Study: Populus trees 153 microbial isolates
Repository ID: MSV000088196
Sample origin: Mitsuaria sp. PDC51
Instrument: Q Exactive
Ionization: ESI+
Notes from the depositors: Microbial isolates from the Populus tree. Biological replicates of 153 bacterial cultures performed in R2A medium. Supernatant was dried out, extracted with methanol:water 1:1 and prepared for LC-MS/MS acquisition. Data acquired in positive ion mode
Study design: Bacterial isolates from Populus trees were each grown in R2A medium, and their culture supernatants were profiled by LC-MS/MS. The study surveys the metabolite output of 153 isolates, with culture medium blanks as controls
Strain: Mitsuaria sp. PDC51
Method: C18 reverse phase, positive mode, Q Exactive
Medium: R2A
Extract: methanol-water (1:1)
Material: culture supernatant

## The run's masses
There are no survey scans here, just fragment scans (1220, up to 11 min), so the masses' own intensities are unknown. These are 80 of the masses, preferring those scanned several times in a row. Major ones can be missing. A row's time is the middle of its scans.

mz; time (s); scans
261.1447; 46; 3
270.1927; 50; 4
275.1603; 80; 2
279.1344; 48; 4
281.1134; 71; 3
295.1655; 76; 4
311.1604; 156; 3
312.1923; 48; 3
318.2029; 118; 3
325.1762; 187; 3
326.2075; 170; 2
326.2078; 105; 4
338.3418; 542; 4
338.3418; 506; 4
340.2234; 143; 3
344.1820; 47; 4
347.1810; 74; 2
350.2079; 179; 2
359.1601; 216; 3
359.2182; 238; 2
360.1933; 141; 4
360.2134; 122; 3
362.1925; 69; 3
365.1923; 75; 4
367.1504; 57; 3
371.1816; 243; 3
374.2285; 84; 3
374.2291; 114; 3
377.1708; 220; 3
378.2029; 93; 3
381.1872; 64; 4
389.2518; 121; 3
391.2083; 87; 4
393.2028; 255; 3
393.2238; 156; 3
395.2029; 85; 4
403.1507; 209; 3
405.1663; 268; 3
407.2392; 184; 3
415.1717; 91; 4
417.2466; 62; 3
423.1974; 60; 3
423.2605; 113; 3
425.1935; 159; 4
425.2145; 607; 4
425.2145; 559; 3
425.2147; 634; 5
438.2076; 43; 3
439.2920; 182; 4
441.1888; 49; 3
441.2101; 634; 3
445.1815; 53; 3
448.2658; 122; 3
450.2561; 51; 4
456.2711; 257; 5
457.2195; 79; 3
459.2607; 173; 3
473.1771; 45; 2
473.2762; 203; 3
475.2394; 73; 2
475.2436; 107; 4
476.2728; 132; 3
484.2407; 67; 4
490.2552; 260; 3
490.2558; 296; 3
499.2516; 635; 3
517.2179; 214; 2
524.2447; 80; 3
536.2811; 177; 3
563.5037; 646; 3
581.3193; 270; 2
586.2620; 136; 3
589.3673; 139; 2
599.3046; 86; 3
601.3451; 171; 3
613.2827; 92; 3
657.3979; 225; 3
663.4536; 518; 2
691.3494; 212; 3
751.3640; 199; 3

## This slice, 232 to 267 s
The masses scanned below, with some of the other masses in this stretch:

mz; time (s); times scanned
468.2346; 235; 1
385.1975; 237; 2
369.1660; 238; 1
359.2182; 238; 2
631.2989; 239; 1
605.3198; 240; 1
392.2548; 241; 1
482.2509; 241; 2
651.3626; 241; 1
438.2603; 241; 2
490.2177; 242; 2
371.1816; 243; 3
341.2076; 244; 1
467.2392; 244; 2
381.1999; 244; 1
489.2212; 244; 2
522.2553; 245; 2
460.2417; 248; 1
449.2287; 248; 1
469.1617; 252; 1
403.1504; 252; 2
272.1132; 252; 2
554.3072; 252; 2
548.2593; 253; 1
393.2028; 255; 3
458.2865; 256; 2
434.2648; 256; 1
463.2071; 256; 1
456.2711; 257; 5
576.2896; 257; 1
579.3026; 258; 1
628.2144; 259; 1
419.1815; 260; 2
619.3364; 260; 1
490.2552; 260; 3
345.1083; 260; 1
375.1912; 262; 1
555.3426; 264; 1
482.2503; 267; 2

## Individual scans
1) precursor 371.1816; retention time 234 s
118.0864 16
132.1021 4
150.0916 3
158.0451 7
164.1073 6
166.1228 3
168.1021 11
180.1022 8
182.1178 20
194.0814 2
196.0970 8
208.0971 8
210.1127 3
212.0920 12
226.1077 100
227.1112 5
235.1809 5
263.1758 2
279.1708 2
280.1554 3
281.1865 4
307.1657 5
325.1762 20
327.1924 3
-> Likely formula C17H26N2O7 ([M+H]+, ion C17H27N2O7+). (p = 0.98).
Peak assignments:
- 325.1762 C16H25N2O5+ (CH2O2 lost)
- 307.1657 C16H23N2O4+ (CH2O2 + H2O lost)
- 281.1865 C15H25N2O3+ (C2H2O4 lost)
- 235.1809 C14H23N2O+
- 226.1077 C11H16NO4+
- 212.0920 C10H14NO4+
- 208.0971 C11H14NO3+
- 196.0970 C10H14NO3+
- 182.1178 C10H16NO2+
- 180.1022 C10H14NO2+
- 168.1021 C9H14NO2+
- 164.1073 C10H14NO+
- 158.0451 C6H8NO4+
- 132.1021 C6H14NO2+
- 118.0864 C5H12NO2+

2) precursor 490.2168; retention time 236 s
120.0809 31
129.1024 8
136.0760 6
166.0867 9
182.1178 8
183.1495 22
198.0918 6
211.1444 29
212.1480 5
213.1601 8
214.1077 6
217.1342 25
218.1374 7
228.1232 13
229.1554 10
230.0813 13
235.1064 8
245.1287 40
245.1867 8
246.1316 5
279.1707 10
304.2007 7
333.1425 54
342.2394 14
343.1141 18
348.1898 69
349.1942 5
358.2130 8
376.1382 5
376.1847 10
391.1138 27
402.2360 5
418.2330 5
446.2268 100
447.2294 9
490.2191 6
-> Losses from the precursor: CO2 to 446.2268. Low-mass fragments fit 166.0867 C9H12NO2+.

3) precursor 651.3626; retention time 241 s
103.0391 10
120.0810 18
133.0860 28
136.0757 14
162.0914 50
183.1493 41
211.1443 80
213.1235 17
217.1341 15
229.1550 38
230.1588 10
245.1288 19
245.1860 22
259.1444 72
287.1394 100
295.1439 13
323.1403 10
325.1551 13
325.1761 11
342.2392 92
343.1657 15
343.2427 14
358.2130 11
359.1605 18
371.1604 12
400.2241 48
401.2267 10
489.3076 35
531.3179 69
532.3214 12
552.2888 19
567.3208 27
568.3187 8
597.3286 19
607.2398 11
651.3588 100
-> Low-mass fragments fit 133.0860 C6H13O3+, 103.0391 C4H7O3+.

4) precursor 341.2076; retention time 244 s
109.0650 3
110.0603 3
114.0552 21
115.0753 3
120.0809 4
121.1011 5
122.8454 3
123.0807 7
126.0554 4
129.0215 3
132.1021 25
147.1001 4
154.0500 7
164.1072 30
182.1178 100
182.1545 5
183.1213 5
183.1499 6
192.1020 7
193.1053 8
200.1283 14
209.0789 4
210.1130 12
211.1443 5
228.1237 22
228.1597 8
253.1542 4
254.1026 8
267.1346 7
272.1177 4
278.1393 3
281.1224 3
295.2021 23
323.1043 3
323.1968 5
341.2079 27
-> Likely formula C17H28N2O5 ([M+H]+, ion C17H29N2O5+). (p = 0.96). Likely class: Carboxylic acids and derivatives.
Peak assignments:
- 341.2079 precursor
- 323.1968 C17H27N2O4+ (H2O lost)
- 295.2021 C16H27N2O3+ (CH2O2 lost)
- 267.1346 C13H19N2O4+ (C4H10O lost)
- 254.1026 C12H16NO5+ (C5H13N lost)
- 253.1542 C13H21N2O3+ (C4H8O2 lost)
- 228.1597 C12H22NO3+
- 228.1237 C11H18NO4+
- 211.1443 C11H19N2O2+
- 210.1130 C11H16NO3+
- 200.1283 C10H18NO3+
- 192.1020 C11H14NO2+
- 183.1499 C10H19N2O+
- 182.1545 C11H20NO+
- 182.1178 C10H16NO2+
- 164.1072 C10H14NO+
- 154.0500 C7H8NO3+
- 132.1021 C6H14NO2+
- 123.0807 C8H11O+
- 121.1011 C9H13+
- 114.0552 C5H8NO2+

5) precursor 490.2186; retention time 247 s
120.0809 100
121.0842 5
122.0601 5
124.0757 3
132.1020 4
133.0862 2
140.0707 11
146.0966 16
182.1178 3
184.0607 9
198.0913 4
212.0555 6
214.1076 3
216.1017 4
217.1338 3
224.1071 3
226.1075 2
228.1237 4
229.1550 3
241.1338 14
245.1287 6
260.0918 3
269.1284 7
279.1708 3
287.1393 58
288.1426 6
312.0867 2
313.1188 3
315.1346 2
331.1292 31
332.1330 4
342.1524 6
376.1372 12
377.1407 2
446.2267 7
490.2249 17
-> Best ion formula, uncertain: C24H32N3O8+. This ion alone may not settle the call. (p = 0.51).
Peak assignments:
- 331.1292 C17H19N2O5+
- 287.1393 C16H19N2O3+
- 269.1284 C16H17N2O2+
- 245.1287 C14H17N2O2+
- 241.1338 C15H17N2O+
- 212.0555 C9H10NO5+
- 198.0913 C13H12NO+
- 184.0607 C8H10NO4+
- 146.0966 C10H12N+
- 140.0707 C7H10NO2+
- 132.1020 C6H14NO2+
- 122.0601 C7H8NO+

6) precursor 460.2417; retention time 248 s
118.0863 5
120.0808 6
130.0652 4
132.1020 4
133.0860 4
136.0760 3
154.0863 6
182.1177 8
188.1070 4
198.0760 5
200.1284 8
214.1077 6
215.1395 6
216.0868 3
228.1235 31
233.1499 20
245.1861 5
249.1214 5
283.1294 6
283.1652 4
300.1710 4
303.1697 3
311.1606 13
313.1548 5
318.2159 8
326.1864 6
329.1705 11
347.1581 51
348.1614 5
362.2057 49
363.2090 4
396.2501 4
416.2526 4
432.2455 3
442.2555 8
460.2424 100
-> Best ion formula, uncertain: C22H35N3NaO6+. This ion alone may not settle the call. (p = 0.87).
Peak assignments:
- 460.2424 precursor
- 416.2526 C21H35N3NaO4+ (CO2 lost)
- 396.2501 C20H34N3O5+ (C2HNaO lost)
- 362.2057 C17H29N3NaO4+ (C5H6O2 lost)
- 347.1581 C16H24N2NaO5+
- 329.1705 C15H25N2O6+
- 326.1864 C19H24N3O2+
- 318.2159 C16H29N3NaO2+
- 311.1606 C15H23N2O5+
- 303.1697 C17H23N2O3+
- 300.1710 C17H22N3O2+
- 283.1652 C14H23N2O4+
- 283.1294 C13H19N2O5+
- 249.1214 C11H18N2NaO3+
- 245.1861 C12H25N2O3+
- 233.1499 C10H21N2O4+
- 228.1235 C11H18NO4+
- 216.0868 C9H14NO5+
- 215.1395 C10H19N2O3+
- 214.1077 C10H16NO4+
- 200.1284 C10H18NO3+
- 198.0760 C9H12NO4+
- 188.1070 C12H14NO+
- 182.1177 C10H16NO2+
- 154.0863 C8H12NO2+
- 132.1020 C6H14NO2+
- 130.0652 C9H8N+
- 118.0863 C5H12NO2+

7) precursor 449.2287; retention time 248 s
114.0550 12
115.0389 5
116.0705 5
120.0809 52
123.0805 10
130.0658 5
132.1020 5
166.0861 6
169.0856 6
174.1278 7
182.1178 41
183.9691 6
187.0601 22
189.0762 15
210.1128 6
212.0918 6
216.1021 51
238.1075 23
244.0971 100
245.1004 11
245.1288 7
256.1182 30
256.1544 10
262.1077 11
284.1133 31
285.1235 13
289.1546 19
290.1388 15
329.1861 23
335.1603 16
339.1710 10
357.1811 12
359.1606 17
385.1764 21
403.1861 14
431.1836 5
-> Likely formula C23H32N2O7 ([M+H]+, ion C23H33N2O7+). (p = 0.93).
Peak assignments:
- 403.1861 C21H27N2O6+ (C2H6O lost)
- 385.1764 C21H25N2O5+
- 359.1606 C19H23N2O5+ (C4H10O2 lost)
- 357.1811 C20H25N2O4+ (C3H8O3 lost)
- 339.1710 C20H23N2O3+
- 335.1603 C17H23N2O5+
- 329.1861 C19H25N2O3+
- 290.1388 C16H20NO4+
- 289.1546 C16H21N2O3+
- 285.1235 C16H17N2O3+
- 284.1133 C13H18NO6+
- 262.1077 C14H16NO4+
- 256.1544 C13H22NO4+
- 256.1182 C12H18NO5+
- 245.1288 C14H17N2O2+
- 244.0971 C14H14NO3+
- 238.1075 C12H16NO4+
- 216.1021 C13H14NO2+
- 212.0918 C10H14NO4+
- 210.1128 C11H16NO3+
- 189.0762 C8H13O5+
- 187.0601 C8H11O5+
- 182.1178 C10H16NO2+
- 174.1278 C12H16N+
- 169.0856 C9H13O3+
- 166.0861 C9H12NO2+
- 132.1020 C6H14NO2+
- 130.0658 C9H8N+
- 123.0805 C8H11O+
- 116.0705 C5H10NO2+
- 115.0389 C5H7O3+
- 114.0550 C5H8NO2+

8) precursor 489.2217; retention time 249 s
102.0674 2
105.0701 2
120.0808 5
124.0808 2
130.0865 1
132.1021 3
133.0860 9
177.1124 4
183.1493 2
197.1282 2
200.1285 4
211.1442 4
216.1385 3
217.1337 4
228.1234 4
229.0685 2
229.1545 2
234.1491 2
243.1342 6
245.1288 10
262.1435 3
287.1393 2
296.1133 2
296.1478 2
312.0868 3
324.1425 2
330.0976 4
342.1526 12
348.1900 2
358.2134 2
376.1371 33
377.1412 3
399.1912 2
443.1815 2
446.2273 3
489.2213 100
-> Likely formula C23H34N2O8 ([M+Na]+, ion C23H34N2NaO8+). This ion alone may not settle the call. (p = 0.84).
Peak assignments:
- 489.2213 precursor
- 399.1912 C22H27N2O5+
- 376.1371 C17H23NNaO7+
- 342.1526 C14H25NNaO7+
- 324.1425 C14H23NNaO6+
- 296.1478 C13H23NNaO5+
- 296.1133 C14H18NO6+
- 287.1393 C16H19N2O3+
- 262.1435 C15H20NO3+
- 245.1288 C14H17N2O2+
- 243.1342 C11H19N2O4+
- 234.1491 C14H20NO2+
- 229.1545 C11H21N2O3+
- 229.0685 C8H14NaO6+
- 228.1234 C11H18NO4+
- 217.1337 C13H17N2O+
- 216.1385 C14H18NO+
- 211.1442 C11H19N2O2+
- 200.1285 C10H18NO3+
- 197.1282 C10H17N2O2+
- 183.1493 C10H19N2O+
- 177.1124 C8H17O4+
- 133.0860 C6H13O3+
- 132.1021 C6H14NO2+
- 130.0865 C6H12NO2+
- 105.0701 C8H9+

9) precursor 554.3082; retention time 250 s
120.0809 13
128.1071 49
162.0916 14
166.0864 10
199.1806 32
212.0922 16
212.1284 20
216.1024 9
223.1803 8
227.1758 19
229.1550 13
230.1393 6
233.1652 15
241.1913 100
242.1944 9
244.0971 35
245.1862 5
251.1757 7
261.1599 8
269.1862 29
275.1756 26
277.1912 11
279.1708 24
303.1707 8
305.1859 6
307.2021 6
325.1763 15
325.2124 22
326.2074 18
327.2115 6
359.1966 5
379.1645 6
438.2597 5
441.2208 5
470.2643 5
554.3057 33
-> Likely formula C27H43N3O9 ([M+H]+, ion C27H44N3O9+). A better scan would help confirm this. (p = 0.88).
Peak assignments:
- 554.3057 precursor
- 470.2643 C26H36N3O5+
- 438.2597 C22H36N3O6+
- 359.1966 C20H27N2O4+
- 326.2074 C16H28N3O4+
- 325.2124 C17H29N2O4+
- 325.1763 C16H25N2O5+
- 307.2021 C17H27N2O3+
- 305.1859 C17H25N2O3+
- 303.1707 C17H23N2O3+
- 279.1708 C15H23N2O3+
- 277.1912 C16H25N2O2+
- 275.1756 C16H23N2O2+
- 269.1862 C14H25N2O3+
- 261.1599 C15H21N2O2+
- 251.1757 C14H23N2O2+
- 245.1862 C12H25N2O3+
- 244.0971 C14H14NO3+
- 241.1913 C13H25N2O2+
- 233.1652 C14H21N2O+
- 230.1393 C11H20NO4+
- 229.1550 C11H21N2O3+
- 227.1758 C12H23N2O2+
- 223.1803 C13H23N2O+
- 216.1024 C13H14NO2+
- 212.1284 C11H18NO3+
- 212.0922 C10H14NO4+
- 199.1806 C11H23N2O+
- 166.0864 C9H12NO2+
- 162.0916 C10H12NO+
- 128.1071 C7H14NO+

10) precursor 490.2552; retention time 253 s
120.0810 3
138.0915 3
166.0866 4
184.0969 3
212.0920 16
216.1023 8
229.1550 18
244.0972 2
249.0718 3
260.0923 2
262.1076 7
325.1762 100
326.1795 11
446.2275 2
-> Likely formula C25H35N3O7 ([M+H]+, ion C25H36N3O7+). (p = 0.77).
Peak assignments:
- 325.1762 C16H25N2O5+
- 262.1076 C14H16NO4+
- 229.1550 C11H21N2O3+
- 216.1023 C13H14NO2+
- 212.0920 C10H14NO4+

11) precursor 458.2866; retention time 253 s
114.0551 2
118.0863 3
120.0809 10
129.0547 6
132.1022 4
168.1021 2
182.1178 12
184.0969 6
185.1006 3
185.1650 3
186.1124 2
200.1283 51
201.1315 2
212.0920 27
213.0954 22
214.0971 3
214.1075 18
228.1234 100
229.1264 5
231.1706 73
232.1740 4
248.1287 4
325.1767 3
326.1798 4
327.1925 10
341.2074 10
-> Likely formula C22H39N3O7 ([M+H]+, ion C22H40N3O7+). (p = 0.84).
Peak assignments:
- 341.2074 C17H29N2O5+
- 327.1925 C16H27N2O5+
- 231.1706 C11H23N2O3+
- 228.1234 C11H18NO4+
- 214.1075 C10H16NO4+
- 212.0920 C10H14NO4+
- 200.1283 C10H18NO3+
- 184.0969 C9H14NO3+
- 182.1178 C10H16NO2+
- 132.1022 C6H14NO2+
- 129.0547 C6H9O3+

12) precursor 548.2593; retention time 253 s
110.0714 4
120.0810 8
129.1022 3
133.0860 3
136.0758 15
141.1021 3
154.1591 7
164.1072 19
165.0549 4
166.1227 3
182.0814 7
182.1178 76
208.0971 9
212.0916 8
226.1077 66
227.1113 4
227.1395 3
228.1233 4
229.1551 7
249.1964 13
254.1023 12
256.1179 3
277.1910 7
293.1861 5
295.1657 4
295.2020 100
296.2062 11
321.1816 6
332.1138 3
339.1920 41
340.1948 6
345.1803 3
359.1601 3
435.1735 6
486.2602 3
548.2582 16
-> Best ion formula, uncertain: C27H38N3O9+. (p = 0.54).
Peak assignments:
- 548.2582 precursor
- 339.1920 C17H27N2O5+
- 321.1816 C17H25N2O4+
- 295.2020 C16H27N2O3+
- 295.1657 C15H23N2O4+
- 293.1861 C16H25N2O3+
- 277.1910 C16H25N2O2+
- 254.1023 C12H16NO5+
- 249.1964 C15H25N2O+
- 229.1551 C11H21N2O3+
- 226.1077 C11H16NO4+
- 212.0916 C10H14NO4+
- 208.0971 C11H14NO3+
- 182.1178 C10H16NO2+
- 182.0814 C9H12NO3+
- 165.0549 C9H9O3+
- 164.1072 C10H14NO+
- 154.1591 C10H20N+

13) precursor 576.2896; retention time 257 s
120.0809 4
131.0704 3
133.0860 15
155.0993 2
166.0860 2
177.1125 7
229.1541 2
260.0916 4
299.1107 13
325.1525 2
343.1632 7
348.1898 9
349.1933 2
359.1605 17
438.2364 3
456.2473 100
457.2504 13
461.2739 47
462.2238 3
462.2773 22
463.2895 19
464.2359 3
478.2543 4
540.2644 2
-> Likely formula C27H43N3O9 ([M+Na]+, ion C27H43N3NaO9+). This ion alone may not settle the call. (p = 0.87).
Peak assignments:
- 456.2473 C23H35N3NaO5+
- 359.1605 C19H23N2O5+
- 348.1898 C16H27N3NaO4+
- 343.1632 C17H24N2NaO4+
- 299.1107 C12H20NaO7+
- 177.1125 C8H17O4+
- 133.0860 C6H13O3+

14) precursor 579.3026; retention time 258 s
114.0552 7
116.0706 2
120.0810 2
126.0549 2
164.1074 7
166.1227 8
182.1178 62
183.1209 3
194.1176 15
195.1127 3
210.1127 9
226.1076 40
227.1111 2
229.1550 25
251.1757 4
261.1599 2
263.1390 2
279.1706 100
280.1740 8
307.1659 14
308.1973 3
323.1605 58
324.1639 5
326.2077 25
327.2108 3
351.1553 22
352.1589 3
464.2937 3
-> Likely formula C28H42N4O9 ([M+H]+, ion C28H43N4O9+). (p = 0.91).
Peak assignments:
- 351.1553 C17H23N2O6+
- 326.2077 C16H28N3O4+
- 323.1605 C16H23N2O5+
- 307.1659 C16H23N2O4+
- 279.1706 C15H23N2O3+
- 251.1757 C14H23N2O2+
- 229.1550 C11H21N2O3+
- 226.1076 C11H16NO4+
- 210.1127 C11H16NO3+
- 194.1176 C11H16NO2+
- 182.1178 C10H16NO2+
- 166.1227 C10H16NO+
- 164.1074 C10H14NO+
- 114.0552 C5H8NO2+

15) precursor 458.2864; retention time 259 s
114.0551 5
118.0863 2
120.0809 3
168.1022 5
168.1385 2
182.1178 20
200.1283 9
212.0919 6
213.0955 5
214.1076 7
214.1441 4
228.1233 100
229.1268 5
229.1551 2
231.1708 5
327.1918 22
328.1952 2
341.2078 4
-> Likely formula C22H39N3O7 ([M+H]+, ion C22H40N3O7+). (p = 0.89).
Peak assignments:
- 327.1918 C16H27N2O5+
- 231.1708 C11H23N2O3+
- 228.1233 C11H18NO4+
- 214.1441 C11H20NO3+
- 214.1076 C10H16NO4+
- 212.0919 C10H14NO4+
- 200.1283 C10H18NO3+
- 182.1178 C10H16NO2+
- 168.1022 C9H14NO2+
- 114.0551 C5H8NO2+

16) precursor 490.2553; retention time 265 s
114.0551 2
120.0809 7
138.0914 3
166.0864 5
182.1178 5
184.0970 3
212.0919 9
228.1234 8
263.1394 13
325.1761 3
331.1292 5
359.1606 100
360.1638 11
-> Likely formula C25H35N3O7 ([M+H]+, ion C25H36N3O7+). (p = 0.89).
Peak assignments:
- 359.1606 C19H23N2O5+
- 331.1292 C17H19N2O5+
- 263.1394 C14H19N2O3+
- 228.1234 C11H18NO4+
- 212.0919 C10H14NO4+
- 182.1178 C10H16NO2+
- 166.0864 C9H12NO2+

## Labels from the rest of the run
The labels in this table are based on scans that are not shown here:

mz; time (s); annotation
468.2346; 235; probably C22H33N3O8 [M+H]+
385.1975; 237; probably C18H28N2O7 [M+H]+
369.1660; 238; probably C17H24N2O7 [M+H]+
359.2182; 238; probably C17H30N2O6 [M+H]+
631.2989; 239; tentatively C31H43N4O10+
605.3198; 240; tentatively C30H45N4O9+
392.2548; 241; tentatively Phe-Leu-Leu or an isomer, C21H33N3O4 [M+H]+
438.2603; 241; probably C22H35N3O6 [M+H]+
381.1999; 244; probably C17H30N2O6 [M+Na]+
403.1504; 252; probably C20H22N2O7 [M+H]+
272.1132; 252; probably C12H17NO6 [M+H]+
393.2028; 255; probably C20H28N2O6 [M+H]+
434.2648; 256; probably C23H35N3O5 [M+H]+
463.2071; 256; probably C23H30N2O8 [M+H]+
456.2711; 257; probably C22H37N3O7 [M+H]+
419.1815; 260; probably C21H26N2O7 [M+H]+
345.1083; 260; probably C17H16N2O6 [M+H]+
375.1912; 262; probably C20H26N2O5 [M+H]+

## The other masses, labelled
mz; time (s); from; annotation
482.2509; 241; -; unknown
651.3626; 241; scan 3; unknown
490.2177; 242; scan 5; tentatively C24H32N3O8+
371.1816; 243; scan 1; probably C17H26N2O7 [M+H]+
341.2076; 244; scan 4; probably C17H28N2O5 [M+H]+
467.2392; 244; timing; probably [M+H]+ of the molecule that gives 489.2212 (C23H34N2O8)
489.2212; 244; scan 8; probably C23H34N2O8 [M+Na]+
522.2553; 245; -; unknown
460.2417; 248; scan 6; tentatively C22H35N3NaO6+
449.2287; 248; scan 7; probably C23H32N2O7 [M+H]+
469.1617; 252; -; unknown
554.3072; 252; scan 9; probably C27H43N3O9 [M+H]+
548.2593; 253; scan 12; tentatively C27H38N3O9+
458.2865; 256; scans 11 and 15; probably C22H39N3O7 [M+H]+
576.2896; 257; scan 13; probably C27H43N3O9 [M+Na]+
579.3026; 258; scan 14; probably C28H42N4O9 [M+H]+
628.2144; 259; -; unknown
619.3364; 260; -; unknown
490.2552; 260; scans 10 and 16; probably C25H35N3O7 [M+H]+
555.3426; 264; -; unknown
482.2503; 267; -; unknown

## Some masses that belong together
- At 244 s, 2 masses probably come from one molecule, C23H34N2O8: 489.2212 [M+Na]+ and 467.2392 [M+H]+.